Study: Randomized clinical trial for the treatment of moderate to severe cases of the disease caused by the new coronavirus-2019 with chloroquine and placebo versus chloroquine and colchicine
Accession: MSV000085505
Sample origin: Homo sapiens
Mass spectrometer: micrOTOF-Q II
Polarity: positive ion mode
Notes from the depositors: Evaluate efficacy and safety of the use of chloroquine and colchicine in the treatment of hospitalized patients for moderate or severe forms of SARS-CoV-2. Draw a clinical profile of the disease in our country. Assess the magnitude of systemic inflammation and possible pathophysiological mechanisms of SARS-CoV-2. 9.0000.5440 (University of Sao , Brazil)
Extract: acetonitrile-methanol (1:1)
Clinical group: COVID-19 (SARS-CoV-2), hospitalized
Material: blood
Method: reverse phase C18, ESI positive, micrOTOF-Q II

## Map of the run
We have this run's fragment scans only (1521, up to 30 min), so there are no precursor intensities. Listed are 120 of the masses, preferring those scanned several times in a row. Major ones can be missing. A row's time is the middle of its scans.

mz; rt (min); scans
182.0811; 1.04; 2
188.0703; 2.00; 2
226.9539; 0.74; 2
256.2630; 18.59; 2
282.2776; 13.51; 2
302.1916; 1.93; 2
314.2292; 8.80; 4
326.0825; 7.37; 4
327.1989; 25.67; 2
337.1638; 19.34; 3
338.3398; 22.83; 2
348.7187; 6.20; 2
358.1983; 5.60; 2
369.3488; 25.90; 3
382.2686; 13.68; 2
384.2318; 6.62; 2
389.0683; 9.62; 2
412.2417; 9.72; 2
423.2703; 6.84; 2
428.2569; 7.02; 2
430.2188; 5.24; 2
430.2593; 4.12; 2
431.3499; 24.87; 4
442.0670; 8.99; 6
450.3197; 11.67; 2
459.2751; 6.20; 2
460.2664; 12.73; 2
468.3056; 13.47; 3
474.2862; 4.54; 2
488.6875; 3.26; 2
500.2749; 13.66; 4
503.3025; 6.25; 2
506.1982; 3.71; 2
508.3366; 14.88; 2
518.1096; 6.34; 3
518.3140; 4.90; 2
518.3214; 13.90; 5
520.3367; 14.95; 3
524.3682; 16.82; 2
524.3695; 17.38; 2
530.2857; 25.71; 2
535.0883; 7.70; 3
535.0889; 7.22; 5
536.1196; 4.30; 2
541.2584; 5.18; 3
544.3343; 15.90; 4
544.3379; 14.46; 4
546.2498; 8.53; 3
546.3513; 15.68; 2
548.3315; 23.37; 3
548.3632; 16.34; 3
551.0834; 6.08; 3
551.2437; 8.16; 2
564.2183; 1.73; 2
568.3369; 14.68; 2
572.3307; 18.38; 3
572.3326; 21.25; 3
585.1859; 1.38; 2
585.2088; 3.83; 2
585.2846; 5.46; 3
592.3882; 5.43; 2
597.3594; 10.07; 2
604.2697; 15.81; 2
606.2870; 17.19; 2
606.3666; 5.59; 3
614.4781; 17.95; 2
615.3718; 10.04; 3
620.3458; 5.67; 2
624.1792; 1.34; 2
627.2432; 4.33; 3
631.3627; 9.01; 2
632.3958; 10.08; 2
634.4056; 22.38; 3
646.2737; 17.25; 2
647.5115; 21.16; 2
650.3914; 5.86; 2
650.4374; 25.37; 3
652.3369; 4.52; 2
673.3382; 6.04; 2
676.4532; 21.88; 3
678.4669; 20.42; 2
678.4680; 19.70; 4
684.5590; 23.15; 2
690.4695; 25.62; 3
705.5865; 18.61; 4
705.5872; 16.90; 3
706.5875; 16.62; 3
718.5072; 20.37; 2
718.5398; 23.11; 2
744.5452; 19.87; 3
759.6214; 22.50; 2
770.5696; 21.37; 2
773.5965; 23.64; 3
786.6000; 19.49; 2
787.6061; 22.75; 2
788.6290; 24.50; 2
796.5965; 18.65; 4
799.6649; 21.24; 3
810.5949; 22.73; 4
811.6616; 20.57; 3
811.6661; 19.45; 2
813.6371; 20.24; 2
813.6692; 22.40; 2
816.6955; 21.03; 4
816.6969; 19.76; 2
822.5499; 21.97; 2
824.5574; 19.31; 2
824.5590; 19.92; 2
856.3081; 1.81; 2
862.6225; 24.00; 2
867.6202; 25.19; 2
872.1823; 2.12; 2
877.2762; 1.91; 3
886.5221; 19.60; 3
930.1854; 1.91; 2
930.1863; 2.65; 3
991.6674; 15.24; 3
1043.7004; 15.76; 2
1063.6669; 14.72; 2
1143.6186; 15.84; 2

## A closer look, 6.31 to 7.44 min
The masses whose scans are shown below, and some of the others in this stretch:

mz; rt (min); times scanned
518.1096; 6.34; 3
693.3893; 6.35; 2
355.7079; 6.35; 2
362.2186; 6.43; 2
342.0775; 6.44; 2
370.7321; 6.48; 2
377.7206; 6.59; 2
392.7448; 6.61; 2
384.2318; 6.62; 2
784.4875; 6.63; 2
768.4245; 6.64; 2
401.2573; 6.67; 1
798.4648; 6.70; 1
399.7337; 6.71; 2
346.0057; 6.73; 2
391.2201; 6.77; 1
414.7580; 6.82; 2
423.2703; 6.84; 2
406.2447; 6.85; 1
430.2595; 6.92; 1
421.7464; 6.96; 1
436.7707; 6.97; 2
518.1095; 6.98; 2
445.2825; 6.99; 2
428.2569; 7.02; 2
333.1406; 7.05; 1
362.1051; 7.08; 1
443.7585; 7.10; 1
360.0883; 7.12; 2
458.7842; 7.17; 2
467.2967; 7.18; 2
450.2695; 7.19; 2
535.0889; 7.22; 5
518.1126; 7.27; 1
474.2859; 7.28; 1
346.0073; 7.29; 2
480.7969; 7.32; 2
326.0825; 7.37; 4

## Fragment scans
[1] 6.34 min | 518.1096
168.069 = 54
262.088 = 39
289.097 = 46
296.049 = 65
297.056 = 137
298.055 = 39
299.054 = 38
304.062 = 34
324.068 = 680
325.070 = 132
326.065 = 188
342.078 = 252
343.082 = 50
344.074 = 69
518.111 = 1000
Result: Tentatively 1-hydroxymidazolam beta-glucuronide, O=C(O)C1OC(OCc2ncc3n2-c2ccc(Cl)cc2C(c2ccccc2F)=NC3)C(O)C(O)C1O or a related isomer (C24H21ClFN3O7, [M+H]+). (p = 0.65). Likely class: Benzodiazepines.
Peak assignments: 168.069 C5H12ClFN3+ | 518.111 C24H22ClFN3O7+ precursor

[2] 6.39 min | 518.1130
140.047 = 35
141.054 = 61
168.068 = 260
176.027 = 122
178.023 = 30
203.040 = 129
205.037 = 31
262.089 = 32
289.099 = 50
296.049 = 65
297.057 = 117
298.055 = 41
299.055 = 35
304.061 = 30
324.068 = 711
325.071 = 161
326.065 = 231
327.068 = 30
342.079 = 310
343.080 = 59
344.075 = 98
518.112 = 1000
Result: Tentatively 1-hydroxymidazolam beta-glucuronide, O=C(O)C1OC(OCc2ncc3n2-c2ccc(Cl)cc2C(c2ccccc2F)=NC3)C(O)C(O)C1O or a related isomer (C24H21ClFN3O7, [M+H]+). (p = 0.65). Likely class: Benzodiazepines.
Peak assignments: 178.023 C7H4N3O3+ | 342.079 C18H14ClFN3O+ (C6H8O6 lost) | 518.112 C24H22ClFN3O7+ precursor

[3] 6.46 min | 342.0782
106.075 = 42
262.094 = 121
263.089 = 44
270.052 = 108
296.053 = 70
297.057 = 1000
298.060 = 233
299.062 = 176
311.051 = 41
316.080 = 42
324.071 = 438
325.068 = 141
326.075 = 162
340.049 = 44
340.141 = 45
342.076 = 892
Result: Likely formula C18H13ClFN3O ([M+H]+, ion C18H14ClFN3O+). (p = 0.89).
Peak assignments: 297.057 C17H11ClFN2+ (CH3NO lost) | 324.071 C18H12ClFN3+ (H2O lost) | 342.076 C18H14ClFN3O+ precursor
Possible structures for C18H13ClFN3O [M+H]+ (probability): alpha-Hydroxymidazolam, OCc1ncc2n1-c1ccc(Cl)cc1C(c1ccccc1F)=NC2 25% | 4-hydroxymidazolam, Cc1ncc2n1-c1ccc(Cl)cc1C(c1ccccc1F)=NC2O 21% | something else 54%

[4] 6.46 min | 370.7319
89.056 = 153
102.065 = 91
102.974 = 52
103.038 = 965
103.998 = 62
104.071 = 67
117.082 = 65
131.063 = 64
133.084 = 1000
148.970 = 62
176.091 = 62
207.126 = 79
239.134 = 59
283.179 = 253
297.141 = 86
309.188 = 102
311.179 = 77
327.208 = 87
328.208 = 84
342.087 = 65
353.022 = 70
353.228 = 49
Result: Low-mass fragments fit 104.071 C4H10NO2+, 103.038 C4H7O3+.

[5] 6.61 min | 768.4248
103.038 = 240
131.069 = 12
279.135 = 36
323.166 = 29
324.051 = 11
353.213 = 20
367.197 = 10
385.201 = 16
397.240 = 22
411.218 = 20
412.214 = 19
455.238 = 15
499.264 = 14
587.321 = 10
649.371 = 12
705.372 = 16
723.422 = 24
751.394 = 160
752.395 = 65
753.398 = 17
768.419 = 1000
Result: Losses from the precursor: NH3 to 751.394. Low-mass fragments fit 103.038 C4H7O3+.

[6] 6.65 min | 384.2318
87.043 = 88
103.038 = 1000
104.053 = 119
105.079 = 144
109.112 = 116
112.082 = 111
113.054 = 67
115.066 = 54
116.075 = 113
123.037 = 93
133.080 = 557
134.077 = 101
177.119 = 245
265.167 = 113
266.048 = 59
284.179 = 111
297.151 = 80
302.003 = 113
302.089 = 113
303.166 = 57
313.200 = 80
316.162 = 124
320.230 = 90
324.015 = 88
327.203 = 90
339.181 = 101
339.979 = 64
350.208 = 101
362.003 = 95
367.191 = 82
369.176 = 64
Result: Low-mass fragments fit 103.038 C4H7O3+, 87.043 C4H7O2+.

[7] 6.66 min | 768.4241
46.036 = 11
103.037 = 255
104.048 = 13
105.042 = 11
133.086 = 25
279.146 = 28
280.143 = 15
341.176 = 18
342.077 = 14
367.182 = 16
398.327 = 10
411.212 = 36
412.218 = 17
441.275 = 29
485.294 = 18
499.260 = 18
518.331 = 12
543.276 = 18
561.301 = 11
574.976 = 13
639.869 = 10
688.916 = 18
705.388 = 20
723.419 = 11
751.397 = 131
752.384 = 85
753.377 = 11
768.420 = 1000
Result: Losses from the precursor: NH3 to 751.397. Low-mass fragments fit 103.037 C4H7O3+.

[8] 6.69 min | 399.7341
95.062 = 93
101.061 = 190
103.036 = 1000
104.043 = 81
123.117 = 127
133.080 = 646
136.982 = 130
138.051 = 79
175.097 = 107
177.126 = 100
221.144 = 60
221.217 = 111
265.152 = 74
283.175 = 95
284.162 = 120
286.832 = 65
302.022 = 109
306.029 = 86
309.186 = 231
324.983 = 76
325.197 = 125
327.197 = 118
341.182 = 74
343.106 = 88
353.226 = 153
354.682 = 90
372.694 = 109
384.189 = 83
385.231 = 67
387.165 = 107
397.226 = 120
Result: Low-mass fragments fit 123.117 C9H15+, 101.061 C5H9O2+.

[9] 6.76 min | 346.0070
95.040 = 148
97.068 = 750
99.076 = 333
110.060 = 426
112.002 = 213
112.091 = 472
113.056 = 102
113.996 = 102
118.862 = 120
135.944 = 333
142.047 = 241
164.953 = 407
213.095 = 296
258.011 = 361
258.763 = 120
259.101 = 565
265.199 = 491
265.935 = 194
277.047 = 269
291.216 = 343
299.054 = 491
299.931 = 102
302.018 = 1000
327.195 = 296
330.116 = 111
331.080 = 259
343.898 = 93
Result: Losses from the precursor: CO2 to 302.018. Low-mass fragments fit 112.002 C4H2NO3+.

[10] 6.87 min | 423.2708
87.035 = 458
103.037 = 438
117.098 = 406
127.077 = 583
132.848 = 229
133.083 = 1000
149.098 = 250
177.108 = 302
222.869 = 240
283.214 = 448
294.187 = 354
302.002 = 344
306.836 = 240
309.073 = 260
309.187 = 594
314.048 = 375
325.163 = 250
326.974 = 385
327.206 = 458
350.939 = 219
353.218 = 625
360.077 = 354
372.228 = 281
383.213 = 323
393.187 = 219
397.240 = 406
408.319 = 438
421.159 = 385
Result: Low-mass fragments fit 127.077 C7H11O2+, 103.037 C4H7O3+.

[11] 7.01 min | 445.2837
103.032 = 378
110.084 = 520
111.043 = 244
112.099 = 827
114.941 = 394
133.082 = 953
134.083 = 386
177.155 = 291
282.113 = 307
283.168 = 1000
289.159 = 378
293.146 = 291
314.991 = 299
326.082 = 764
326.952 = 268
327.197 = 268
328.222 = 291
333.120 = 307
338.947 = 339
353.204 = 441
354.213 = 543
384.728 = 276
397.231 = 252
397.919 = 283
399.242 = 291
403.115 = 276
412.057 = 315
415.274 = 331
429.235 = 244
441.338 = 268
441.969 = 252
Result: Losses from the precursor: CH2O to 415.274, C2H6O to 399.242.

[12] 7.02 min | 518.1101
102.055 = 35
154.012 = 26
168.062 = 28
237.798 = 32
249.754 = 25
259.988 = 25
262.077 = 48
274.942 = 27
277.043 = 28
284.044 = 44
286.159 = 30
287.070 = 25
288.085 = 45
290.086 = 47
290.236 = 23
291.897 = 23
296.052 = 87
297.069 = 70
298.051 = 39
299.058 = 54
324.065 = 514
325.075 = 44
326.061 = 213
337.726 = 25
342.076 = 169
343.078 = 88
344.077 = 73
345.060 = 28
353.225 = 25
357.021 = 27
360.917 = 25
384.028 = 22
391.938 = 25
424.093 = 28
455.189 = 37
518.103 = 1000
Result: Losses from the precursor: C6H8O6 to 342.076. Low-mass fragments fit 102.055 C4H8NO2+.

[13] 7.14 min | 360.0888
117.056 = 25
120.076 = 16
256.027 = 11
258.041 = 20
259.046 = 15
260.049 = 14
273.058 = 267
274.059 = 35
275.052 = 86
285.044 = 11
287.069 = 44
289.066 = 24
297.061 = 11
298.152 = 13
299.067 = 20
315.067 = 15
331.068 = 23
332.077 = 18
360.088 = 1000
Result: Ion formula probably C18H16ClFN3O2+. Another ion of the same compound would help confirm this. (p = 0.56).
Peak assignments: 120.076 C3H10N3O2+ | 273.058 C15H11ClFN2+ (C3H5NO2 lost) | 285.044 C15H10ClN2O2+ (C3H6FN lost) | 315.067 C17H13ClFN2O+ (CH3NO lost) | 360.088 C18H16ClFN3O2+ precursor

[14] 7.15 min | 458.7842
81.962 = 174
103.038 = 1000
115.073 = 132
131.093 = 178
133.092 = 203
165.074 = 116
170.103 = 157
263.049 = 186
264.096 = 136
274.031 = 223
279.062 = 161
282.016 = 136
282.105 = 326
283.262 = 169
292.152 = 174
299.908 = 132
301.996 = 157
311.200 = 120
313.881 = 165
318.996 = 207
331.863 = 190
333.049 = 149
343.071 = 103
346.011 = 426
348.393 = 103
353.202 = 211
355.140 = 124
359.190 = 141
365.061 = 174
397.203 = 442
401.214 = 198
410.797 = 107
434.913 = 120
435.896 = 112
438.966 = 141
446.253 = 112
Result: Low-mass fragments fit 103.038 C4H7O3+.

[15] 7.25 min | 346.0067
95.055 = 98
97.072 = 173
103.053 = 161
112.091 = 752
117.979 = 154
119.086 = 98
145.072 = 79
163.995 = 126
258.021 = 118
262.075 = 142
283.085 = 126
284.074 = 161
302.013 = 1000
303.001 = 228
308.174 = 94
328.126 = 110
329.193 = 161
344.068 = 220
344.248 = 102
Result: Losses from the precursor: HNCO to 303.001. Low-mass fragments fit 119.086 C9H11+.

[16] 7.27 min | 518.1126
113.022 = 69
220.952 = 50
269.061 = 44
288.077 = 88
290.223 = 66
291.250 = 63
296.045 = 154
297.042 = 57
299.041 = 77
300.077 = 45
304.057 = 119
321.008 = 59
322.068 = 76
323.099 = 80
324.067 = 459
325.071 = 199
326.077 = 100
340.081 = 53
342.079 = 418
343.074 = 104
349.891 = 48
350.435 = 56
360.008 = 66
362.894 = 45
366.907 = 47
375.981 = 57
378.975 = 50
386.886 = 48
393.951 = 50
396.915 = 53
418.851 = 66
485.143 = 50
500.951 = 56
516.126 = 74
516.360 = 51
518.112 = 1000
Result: Ion formula probably C24H22ClFN3O7+. (p = 0.57).
Peak assignments: 113.022 C5H5O3+ | 342.079 C18H14ClFN3O+ (C6H8O6 lost) | 360.008 C17H8ClFNO5+ (C7H14N2O2 lost) | 518.112 C24H22ClFN3O7+ precursor
Possible structures for C24H21ClFN3O7 [M+H]+ (probability): 1-hydroxymidazolam beta-glucuronide, O=C(O)C1OC(OCc2ncc3n2-c2ccc(Cl)cc2C(c2ccccc2F)=NC3)C(O)C(O)C1O 29% | 4-hydroxymidazolam beta-glucuronide, Cc1ncc2n1-c1ccc(Cl)cc1C(c1ccccc1F)=NC2OC1OC(C(=O)O)C(O)C(O)C1O 13% | O=C(O)C1OC(OCc2cnc3n2-c2ccc(Cl)cc2C(c2ccccc2F)=NC3)C(O)C(O)C1O 12% | something else 46%

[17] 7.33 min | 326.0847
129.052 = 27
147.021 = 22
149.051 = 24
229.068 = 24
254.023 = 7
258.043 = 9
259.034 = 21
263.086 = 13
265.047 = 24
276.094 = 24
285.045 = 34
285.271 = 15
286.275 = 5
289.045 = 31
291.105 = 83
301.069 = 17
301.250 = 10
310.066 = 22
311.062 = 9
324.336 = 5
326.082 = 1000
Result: Ion formula probably C18H14ClFN3+. This scan alone may not settle the call.

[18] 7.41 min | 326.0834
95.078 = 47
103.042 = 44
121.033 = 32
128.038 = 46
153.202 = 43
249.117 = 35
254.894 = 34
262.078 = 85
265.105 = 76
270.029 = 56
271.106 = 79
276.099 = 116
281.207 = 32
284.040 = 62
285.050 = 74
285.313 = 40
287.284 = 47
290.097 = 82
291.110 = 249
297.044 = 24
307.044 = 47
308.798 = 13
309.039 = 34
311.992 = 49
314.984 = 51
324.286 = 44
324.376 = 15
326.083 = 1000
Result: Ion formula probably C18H14ClFN3+.

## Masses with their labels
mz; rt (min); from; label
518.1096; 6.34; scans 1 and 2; tentatively 1-hydroxymidazolam beta-glucuronide or an isomer, C24H21ClFN3O7 [M+H]+
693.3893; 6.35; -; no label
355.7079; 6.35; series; likely an ethoxylated polymer, one of a series with steps of C2H4O
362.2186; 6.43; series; likely an ethoxylated polymer, one of a series with steps of C2H4O
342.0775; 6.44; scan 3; probably C18H13ClFN3O [M+H]+
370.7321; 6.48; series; likely an ethoxylated polymer, one of a series with steps of C2H4O
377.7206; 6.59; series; likely an ethoxylated polymer, one of a series with steps of C2H4O
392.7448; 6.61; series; likely an ethoxylated polymer, one of a series with steps of C2H4O
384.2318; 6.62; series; likely an ethoxylated polymer, one of a series with steps of C2H4O
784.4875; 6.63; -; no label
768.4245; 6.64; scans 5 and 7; no label
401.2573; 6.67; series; likely an ethoxylated polymer, one of a series with steps of C2H4O
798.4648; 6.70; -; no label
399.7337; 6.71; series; likely an ethoxylated polymer, one of a series with steps of C2H4O
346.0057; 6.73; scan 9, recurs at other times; no label (perhaps background, or a peak's tail)
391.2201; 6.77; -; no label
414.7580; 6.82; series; likely an ethoxylated polymer, one of a series with steps of C2H4O
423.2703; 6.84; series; likely an ethoxylated polymer, one of a series with steps of C2H4O
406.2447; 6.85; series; likely an ethoxylated polymer, one of a series with steps of C2H4O
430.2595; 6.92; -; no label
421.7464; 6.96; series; likely an ethoxylated polymer, one of a series with steps of C2H4O
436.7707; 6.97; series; likely an ethoxylated polymer, one of a series with steps of C2H4O
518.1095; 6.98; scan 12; no label
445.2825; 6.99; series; likely an ethoxylated polymer, one of a series with steps of C2H4O
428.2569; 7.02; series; likely an ethoxylated polymer, one of a series with steps of C2H4O
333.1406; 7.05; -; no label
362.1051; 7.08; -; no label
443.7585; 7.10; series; likely an ethoxylated polymer, one of a series with steps of C2H4O
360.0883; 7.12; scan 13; tentatively C18H16ClFN3O2+
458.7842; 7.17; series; likely an ethoxylated polymer, one of a series with steps of C2H4O
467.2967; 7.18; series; likely an ethoxylated polymer, one of a series with steps of C2H4O
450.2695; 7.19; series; likely an ethoxylated polymer, one of a series with steps of C2H4O
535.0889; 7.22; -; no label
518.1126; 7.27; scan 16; tentatively C24H22ClFN3O7+
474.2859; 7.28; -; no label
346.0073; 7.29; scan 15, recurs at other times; no label (perhaps background, or a peak's tail)
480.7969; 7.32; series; likely an ethoxylated polymer, one of a series with steps of C2H4O
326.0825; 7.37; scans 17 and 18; tentatively C18H14ClFN3+